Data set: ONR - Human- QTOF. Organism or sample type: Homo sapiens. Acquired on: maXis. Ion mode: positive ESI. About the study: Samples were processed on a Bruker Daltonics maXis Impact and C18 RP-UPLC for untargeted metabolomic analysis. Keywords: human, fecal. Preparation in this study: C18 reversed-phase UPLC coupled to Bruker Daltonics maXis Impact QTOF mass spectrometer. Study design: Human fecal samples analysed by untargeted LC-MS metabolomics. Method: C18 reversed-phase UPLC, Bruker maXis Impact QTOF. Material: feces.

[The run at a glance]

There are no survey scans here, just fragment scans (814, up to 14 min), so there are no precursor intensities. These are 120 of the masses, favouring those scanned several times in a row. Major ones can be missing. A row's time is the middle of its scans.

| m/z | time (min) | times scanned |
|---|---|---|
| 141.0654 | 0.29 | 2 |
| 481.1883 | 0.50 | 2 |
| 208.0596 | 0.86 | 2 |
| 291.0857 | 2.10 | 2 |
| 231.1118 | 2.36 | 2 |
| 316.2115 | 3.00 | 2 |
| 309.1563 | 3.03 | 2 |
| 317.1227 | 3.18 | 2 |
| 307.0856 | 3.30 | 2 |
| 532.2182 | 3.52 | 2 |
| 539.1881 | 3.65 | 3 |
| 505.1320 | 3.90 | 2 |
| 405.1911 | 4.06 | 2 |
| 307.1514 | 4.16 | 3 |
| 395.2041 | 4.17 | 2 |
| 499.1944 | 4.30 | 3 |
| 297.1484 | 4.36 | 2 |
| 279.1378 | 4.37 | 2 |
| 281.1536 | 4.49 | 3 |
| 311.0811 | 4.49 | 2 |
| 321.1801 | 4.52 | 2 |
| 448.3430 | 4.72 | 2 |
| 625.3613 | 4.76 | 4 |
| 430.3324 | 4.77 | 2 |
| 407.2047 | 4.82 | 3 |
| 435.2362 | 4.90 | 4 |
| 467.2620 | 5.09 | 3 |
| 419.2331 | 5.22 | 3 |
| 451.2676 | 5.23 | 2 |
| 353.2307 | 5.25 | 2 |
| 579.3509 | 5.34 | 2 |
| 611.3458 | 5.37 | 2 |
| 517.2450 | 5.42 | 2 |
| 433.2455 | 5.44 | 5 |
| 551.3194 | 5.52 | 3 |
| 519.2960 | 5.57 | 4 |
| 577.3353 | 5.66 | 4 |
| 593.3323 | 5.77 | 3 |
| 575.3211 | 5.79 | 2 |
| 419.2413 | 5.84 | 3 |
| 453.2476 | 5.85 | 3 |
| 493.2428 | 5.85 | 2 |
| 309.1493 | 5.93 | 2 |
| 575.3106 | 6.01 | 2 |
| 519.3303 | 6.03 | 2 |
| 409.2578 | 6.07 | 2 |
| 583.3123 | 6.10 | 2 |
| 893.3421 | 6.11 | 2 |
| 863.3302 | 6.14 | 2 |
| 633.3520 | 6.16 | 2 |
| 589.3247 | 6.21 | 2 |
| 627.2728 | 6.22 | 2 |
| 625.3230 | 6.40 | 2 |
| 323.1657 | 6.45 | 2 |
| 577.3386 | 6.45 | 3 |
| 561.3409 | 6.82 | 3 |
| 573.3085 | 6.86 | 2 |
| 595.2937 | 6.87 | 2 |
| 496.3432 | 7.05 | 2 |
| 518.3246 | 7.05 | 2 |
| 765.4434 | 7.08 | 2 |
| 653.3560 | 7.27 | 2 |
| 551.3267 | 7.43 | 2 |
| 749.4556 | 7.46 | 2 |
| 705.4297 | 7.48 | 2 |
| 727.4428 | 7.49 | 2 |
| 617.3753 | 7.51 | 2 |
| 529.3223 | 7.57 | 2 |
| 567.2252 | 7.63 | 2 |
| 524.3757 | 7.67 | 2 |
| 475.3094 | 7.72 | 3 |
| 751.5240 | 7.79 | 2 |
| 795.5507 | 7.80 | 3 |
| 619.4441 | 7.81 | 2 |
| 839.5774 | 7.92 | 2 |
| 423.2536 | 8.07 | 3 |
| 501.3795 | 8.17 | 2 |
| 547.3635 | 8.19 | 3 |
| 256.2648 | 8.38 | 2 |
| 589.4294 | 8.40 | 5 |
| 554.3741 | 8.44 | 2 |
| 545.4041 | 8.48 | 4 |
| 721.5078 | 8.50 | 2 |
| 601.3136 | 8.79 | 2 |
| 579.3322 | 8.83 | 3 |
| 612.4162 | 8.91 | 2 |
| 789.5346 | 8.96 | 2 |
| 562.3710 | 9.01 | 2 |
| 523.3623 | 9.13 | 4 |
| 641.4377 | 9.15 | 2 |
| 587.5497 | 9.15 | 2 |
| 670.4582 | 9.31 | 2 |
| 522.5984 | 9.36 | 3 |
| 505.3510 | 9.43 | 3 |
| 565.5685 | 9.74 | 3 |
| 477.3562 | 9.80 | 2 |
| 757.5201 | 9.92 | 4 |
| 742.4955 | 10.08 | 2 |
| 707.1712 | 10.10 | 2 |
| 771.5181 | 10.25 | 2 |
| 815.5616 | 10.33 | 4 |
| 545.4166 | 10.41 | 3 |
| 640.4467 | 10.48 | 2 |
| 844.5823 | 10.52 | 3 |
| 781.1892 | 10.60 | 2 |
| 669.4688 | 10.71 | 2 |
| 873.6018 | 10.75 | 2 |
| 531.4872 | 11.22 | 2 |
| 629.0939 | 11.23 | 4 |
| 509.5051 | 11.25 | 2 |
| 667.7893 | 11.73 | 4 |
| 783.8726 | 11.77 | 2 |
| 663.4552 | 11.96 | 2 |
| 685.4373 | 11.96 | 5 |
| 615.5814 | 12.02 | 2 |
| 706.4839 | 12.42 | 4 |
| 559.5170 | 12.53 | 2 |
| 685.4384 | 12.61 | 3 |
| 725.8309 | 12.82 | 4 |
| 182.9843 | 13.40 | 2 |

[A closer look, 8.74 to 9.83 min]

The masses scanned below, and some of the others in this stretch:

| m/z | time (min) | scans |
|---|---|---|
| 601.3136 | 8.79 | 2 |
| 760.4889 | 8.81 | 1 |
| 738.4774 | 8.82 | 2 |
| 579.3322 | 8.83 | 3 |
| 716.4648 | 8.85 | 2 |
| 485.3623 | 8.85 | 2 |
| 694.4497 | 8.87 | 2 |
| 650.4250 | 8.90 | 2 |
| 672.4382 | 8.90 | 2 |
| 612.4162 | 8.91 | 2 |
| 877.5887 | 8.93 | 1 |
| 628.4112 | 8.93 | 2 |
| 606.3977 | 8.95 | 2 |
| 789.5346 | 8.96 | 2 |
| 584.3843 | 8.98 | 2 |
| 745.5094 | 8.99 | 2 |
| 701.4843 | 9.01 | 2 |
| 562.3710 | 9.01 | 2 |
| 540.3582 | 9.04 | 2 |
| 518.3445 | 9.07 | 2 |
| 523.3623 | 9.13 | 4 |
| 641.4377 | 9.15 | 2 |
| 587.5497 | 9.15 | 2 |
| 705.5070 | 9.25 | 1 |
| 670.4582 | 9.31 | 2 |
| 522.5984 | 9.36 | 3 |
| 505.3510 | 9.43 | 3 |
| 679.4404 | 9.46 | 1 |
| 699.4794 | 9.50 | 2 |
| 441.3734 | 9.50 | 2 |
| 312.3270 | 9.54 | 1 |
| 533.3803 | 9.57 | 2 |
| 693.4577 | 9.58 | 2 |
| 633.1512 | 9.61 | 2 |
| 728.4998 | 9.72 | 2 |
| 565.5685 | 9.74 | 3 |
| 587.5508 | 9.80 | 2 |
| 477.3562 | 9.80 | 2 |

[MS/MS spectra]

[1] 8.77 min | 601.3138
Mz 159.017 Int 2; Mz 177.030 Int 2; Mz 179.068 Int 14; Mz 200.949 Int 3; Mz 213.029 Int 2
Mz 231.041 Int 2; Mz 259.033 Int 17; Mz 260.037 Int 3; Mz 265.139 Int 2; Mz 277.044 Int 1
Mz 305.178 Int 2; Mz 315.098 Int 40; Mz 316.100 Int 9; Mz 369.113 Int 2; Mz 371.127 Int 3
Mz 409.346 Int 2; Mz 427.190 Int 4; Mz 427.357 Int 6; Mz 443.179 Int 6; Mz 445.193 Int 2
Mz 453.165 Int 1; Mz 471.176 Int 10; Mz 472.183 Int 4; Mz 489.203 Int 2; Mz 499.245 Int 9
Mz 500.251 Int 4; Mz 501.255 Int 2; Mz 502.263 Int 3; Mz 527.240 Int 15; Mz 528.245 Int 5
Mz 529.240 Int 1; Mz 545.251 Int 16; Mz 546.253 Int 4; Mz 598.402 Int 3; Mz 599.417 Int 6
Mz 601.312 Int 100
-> Likely formula C28H51O10P ([M+Na]+, ion C28H51NaO10P+). This scan alone may not settle the call.
Peak assignments:
- 601.312 C28H51NaO10P+ (precursor)
- 545.251 C24H43NaO10P+
- 527.240 C24H41NaO9P+
- 501.255 C23H43NaO8P+
- 471.176 C20H33NaO9P+
- 443.179 C19H33NaO8P+
- 427.357 C27H48NaO2+
- 371.127 C15H25NaO7P+
- 305.178 C18H25O4+
- 265.139 C13H22NaO4+
- 179.068 C8H12NaO3+
- 159.017 C4H9NaO3P+

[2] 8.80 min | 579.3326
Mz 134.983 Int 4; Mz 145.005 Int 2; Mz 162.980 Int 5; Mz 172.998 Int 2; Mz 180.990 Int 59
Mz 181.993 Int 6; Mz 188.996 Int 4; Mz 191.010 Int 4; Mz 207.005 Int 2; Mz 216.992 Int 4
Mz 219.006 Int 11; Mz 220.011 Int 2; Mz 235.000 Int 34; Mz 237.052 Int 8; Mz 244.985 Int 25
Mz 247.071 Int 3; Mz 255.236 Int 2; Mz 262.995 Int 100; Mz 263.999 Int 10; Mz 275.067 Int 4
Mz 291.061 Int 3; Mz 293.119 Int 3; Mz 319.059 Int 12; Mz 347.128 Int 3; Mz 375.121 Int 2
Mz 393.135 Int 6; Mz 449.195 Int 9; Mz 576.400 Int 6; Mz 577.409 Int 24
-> Comes out with scan 1, and together they fit one molecule, C28H51O10P, as [M+Na]+ there and [M+H]+ here. The ion is then C28H52O10P+.
Peak assignments:
- 449.195 C20H34O9P+
- 393.135 C16H26O9P+
- 275.067 C11H16O6P+
- 244.985 C8H6O7P+
- 237.052 C8H14O6P+
- 216.992 C7H6O6P+
- 180.990 C4H6O6P+
- 162.980 C4H4O5P+
- 134.983 C3H4O4P+
Ranked candidates for C28H51O10P [M+H]+:
- CCCCOC(=O)CC(C(=O)OCCCC)P(=O)(OCCCC)C(CC(=O)OCCCC)C(=O)OCCCC (in silico): 13%
- something else: 87%

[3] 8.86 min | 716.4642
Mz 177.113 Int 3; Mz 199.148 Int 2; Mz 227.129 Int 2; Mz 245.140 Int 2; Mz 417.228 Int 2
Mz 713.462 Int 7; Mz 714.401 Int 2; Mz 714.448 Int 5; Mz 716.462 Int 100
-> Tentative composition C34H70NO12S+. This scan alone may not settle the call.

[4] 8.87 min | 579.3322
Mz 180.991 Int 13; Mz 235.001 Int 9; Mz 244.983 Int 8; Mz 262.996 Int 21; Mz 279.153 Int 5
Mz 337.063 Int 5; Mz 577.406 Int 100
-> Elutes with scan 1, and the two masses fit one molecule, C28H51O10P, as [M+Na]+ there and [M+H]+ here. The ion is then C28H52O10P+.

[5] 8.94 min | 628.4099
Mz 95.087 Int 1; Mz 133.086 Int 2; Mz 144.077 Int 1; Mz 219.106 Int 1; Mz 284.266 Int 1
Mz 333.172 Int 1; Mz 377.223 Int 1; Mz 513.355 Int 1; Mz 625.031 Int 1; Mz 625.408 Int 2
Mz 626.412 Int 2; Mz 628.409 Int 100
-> Tentative composition C30H62NO10S+. This scan alone may not settle the call.
Peak assignments:
- 628.409 C30H62NO10S+ (precursor)
- 219.106 C10H19O3S+
- 133.086 C6H13O3+
- 95.087 C7H11+

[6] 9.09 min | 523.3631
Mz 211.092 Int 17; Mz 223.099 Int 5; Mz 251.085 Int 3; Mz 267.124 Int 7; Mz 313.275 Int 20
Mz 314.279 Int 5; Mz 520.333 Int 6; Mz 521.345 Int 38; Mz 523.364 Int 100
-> Tentative composition C28H52NaO7+.

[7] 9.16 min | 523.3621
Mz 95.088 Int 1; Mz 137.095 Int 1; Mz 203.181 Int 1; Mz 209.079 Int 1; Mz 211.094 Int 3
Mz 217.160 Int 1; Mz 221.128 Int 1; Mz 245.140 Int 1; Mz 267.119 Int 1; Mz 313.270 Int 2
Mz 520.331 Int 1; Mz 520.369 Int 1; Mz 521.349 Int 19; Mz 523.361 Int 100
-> Tentative composition C28H52NaO7+.

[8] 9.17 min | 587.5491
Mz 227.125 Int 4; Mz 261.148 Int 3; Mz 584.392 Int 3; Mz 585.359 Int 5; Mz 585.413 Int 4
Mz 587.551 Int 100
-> Tentative composition C36H72N2NaO2+. Another ion of the same compound would help confirm this.

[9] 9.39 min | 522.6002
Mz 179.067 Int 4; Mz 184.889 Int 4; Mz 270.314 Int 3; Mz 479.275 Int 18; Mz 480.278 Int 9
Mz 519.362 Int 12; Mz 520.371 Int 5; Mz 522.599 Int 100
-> Ion formula C36H76N+; adduct and structure open. This scan alone may not settle the call.

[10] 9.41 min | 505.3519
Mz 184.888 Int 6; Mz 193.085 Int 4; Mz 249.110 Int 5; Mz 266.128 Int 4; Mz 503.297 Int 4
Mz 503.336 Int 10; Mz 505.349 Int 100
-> Tentative composition C30H49O6+. This scan alone may not settle the call.

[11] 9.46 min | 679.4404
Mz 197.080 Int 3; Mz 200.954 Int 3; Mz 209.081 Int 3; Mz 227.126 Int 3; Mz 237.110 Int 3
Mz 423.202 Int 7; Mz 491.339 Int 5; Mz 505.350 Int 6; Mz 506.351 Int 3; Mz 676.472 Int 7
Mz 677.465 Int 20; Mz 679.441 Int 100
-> Tentative composition C36H64NaO10+. This scan alone may not settle the call.

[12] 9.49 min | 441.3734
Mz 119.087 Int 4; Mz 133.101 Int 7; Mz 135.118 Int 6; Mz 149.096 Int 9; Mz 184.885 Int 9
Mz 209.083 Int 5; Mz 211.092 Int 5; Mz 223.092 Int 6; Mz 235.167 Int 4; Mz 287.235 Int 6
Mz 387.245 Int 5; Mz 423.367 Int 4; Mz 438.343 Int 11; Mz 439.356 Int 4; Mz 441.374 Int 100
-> Tentative composition C30H49O2+.

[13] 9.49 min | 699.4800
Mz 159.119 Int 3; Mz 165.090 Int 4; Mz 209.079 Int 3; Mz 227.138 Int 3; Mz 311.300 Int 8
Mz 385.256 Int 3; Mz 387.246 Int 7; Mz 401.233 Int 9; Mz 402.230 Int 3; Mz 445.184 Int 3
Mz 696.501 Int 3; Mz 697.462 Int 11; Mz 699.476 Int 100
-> Tentative composition C40H68NaO8+. This scan alone may not settle the call.

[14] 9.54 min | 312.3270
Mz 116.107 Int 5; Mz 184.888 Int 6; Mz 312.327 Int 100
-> Ion formula C20H42NO+; adduct and structure open. This scan alone may not settle the call.

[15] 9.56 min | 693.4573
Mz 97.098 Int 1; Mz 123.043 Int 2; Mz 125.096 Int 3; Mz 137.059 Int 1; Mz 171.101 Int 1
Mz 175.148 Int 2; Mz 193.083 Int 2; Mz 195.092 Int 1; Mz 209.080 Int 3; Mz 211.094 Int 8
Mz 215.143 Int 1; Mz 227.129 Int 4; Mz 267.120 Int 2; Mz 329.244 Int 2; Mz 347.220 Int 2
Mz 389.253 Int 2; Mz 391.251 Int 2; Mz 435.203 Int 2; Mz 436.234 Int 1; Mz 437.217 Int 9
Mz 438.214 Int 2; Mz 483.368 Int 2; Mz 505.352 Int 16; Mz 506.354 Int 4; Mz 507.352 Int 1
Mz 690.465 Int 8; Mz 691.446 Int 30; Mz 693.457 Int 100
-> Ion formula C37H66NaO10+; adduct and structure open. Class: Glycerolipids.
Peak assignments:
- 693.457 C37H66NaO10+ (precursor)
- 507.352 C26H51O9+
- 437.217 C21H34NaO8+
- 435.203 C21H32NaO8+
- 391.251 C23H35O5+
- 329.244 C20H34NaO2+
- 227.129 C12H19O4+
- 211.094 C9H16NaO4+
- 193.083 C9H14NaO3+
- 125.096 C8H13O+

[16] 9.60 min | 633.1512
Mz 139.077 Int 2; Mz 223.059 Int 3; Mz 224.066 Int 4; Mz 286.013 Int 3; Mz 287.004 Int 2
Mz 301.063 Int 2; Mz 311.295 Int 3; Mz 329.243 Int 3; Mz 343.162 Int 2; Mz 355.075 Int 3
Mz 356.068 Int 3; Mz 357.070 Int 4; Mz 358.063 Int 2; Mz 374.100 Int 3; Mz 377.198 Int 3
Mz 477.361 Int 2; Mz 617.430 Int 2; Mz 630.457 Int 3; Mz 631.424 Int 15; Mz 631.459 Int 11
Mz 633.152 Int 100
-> Likely siloxane background ion. This scan alone may not settle the call.

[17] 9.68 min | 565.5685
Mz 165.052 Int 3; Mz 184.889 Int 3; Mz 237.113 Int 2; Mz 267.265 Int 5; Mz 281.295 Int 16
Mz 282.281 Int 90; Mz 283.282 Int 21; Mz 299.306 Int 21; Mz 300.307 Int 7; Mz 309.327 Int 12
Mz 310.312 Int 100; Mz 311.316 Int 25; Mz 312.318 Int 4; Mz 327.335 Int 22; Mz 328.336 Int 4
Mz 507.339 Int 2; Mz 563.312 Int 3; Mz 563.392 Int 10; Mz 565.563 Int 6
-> [M+H]+ of C36H72N2O2; probably N-[2-(hexadecanoylamino)ethyl]octadecanamide, CCCCCCCCCCCCCCCCCC(=O)NCCNC(=O)CCCCCCCCCCCCCCC or a near isomer. Class: Fatty Acyls.
Peak assignments:
- 565.563 C36H73N2O2+ (precursor)
- 327.335 C20H43N2O+
- 310.312 C20H40NO+
- 309.327 C20H41N2+
- 299.306 C18H39N2O+
- 282.281 C18H36NO+
- 281.295 C18H37N2+
- 267.265 C18H35O+

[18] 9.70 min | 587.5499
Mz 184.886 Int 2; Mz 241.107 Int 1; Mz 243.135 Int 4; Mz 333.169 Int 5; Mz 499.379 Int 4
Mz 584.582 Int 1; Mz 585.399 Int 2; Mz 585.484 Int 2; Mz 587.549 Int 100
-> Appears at about the same time as scan 17, and the two masses fit one molecule, C36H72N2O2, as [M+H]+ there and [M+Na]+ here. That would make the ion C36H72N2NaO2+.

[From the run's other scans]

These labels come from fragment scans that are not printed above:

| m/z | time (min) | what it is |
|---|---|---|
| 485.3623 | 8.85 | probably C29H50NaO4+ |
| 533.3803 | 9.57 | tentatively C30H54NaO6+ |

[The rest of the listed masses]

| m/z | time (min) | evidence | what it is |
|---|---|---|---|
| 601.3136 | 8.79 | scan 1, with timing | probably [M+Na]+ of the molecule that gives 579.3322 (C28H51O10P) |
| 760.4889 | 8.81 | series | likely a PEG-type polymer or detergent, one of a series 44.026 Da apart in neutral mass |
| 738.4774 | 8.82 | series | likely a PEG-type polymer or detergent, one of a series 44.026 Da apart in neutral mass |
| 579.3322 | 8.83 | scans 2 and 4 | probably C28H51O10P [M+H]+ |
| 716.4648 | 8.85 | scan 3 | tentatively C34H70NO12S+, in a PEG-type series, so probably a contaminant |
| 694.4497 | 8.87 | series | likely a PEG-type polymer or detergent, one of a series 44.026 Da apart in neutral mass |
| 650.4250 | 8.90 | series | likely a PEG-type polymer or detergent, one of a series 44.026 Da apart in neutral mass |
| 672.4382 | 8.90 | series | likely a PEG-type polymer or detergent, one of a series 44.026 Da apart in neutral mass |
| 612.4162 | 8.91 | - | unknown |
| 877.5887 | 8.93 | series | likely a PEG-type polymer or detergent, one of a series 44.026 Da apart in neutral mass |
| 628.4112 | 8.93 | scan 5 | tentatively C30H62NO10S+, in a PEG-type series, so probably a contaminant |
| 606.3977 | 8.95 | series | likely a PEG-type polymer or detergent, one of a series 44.026 Da apart in neutral mass |
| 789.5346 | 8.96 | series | likely a PEG-type polymer or detergent, one of a series 44.026 Da apart in neutral mass |
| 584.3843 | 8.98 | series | likely a PEG-type polymer or detergent, one of a series 44.026 Da apart in neutral mass |
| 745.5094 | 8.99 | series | likely a PEG-type polymer or detergent, one of a series 44.026 Da apart in neutral mass |
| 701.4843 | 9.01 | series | likely a PEG-type polymer or detergent, one of a series 44.026 Da apart in neutral mass |
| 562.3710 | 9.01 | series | likely a PEG-type polymer or detergent, one of a series 44.026 Da apart in neutral mass |
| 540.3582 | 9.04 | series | likely a PEG-type polymer or detergent, one of a series 44.026 Da apart in neutral mass |
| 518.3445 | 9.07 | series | likely a PEG-type polymer or detergent, one of a series 44.026 Da apart in neutral mass |
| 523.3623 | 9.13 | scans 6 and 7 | tentatively C28H52NaO7+ |
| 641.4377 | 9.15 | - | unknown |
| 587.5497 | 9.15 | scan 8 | tentatively C36H72N2NaO2+ |
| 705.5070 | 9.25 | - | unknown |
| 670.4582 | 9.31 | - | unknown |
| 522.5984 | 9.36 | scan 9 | probably C36H76N+ |
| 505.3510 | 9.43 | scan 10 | tentatively C30H49O6+ |
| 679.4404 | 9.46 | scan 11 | tentatively C36H64NaO10+ |
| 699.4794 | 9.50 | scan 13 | tentatively C40H68NaO8+ |
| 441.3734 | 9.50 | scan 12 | tentatively C30H49O2+ |
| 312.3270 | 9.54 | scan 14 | probably C20H42NO+ |
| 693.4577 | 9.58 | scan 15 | C37H66NaO10+ |
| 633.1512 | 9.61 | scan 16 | probably a siloxane background ion |
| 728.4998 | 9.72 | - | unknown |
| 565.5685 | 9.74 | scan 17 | likely N-[2-(hexadecanoylamino)ethyl]octadecanamide or an isomer, C36H72N2O2 [M+H]+, usually a lab contaminant |
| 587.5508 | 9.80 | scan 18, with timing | probably [M+Na]+ of the molecule that gives 565.5685 (likely N-[2-(hexadecanoylamino)ethyl]octadecanamide or an isomer), usually a lab contaminant |
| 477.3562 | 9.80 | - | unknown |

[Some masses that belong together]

- At 8.83 min, 2 masses probably come from one molecule, C28H51O10P: 579.3322 [M+H]+ and 601.3136 [M+Na]+.
- At 9.74 min, 2 masses probably come from one molecule, likely N-[2-(hexadecanoylamino)ethyl]octadecanamide or an isomer (C36H72N2O2), usually a lab contaminant: 565.5685 [M+H]+ and 587.5508 [M+Na]+.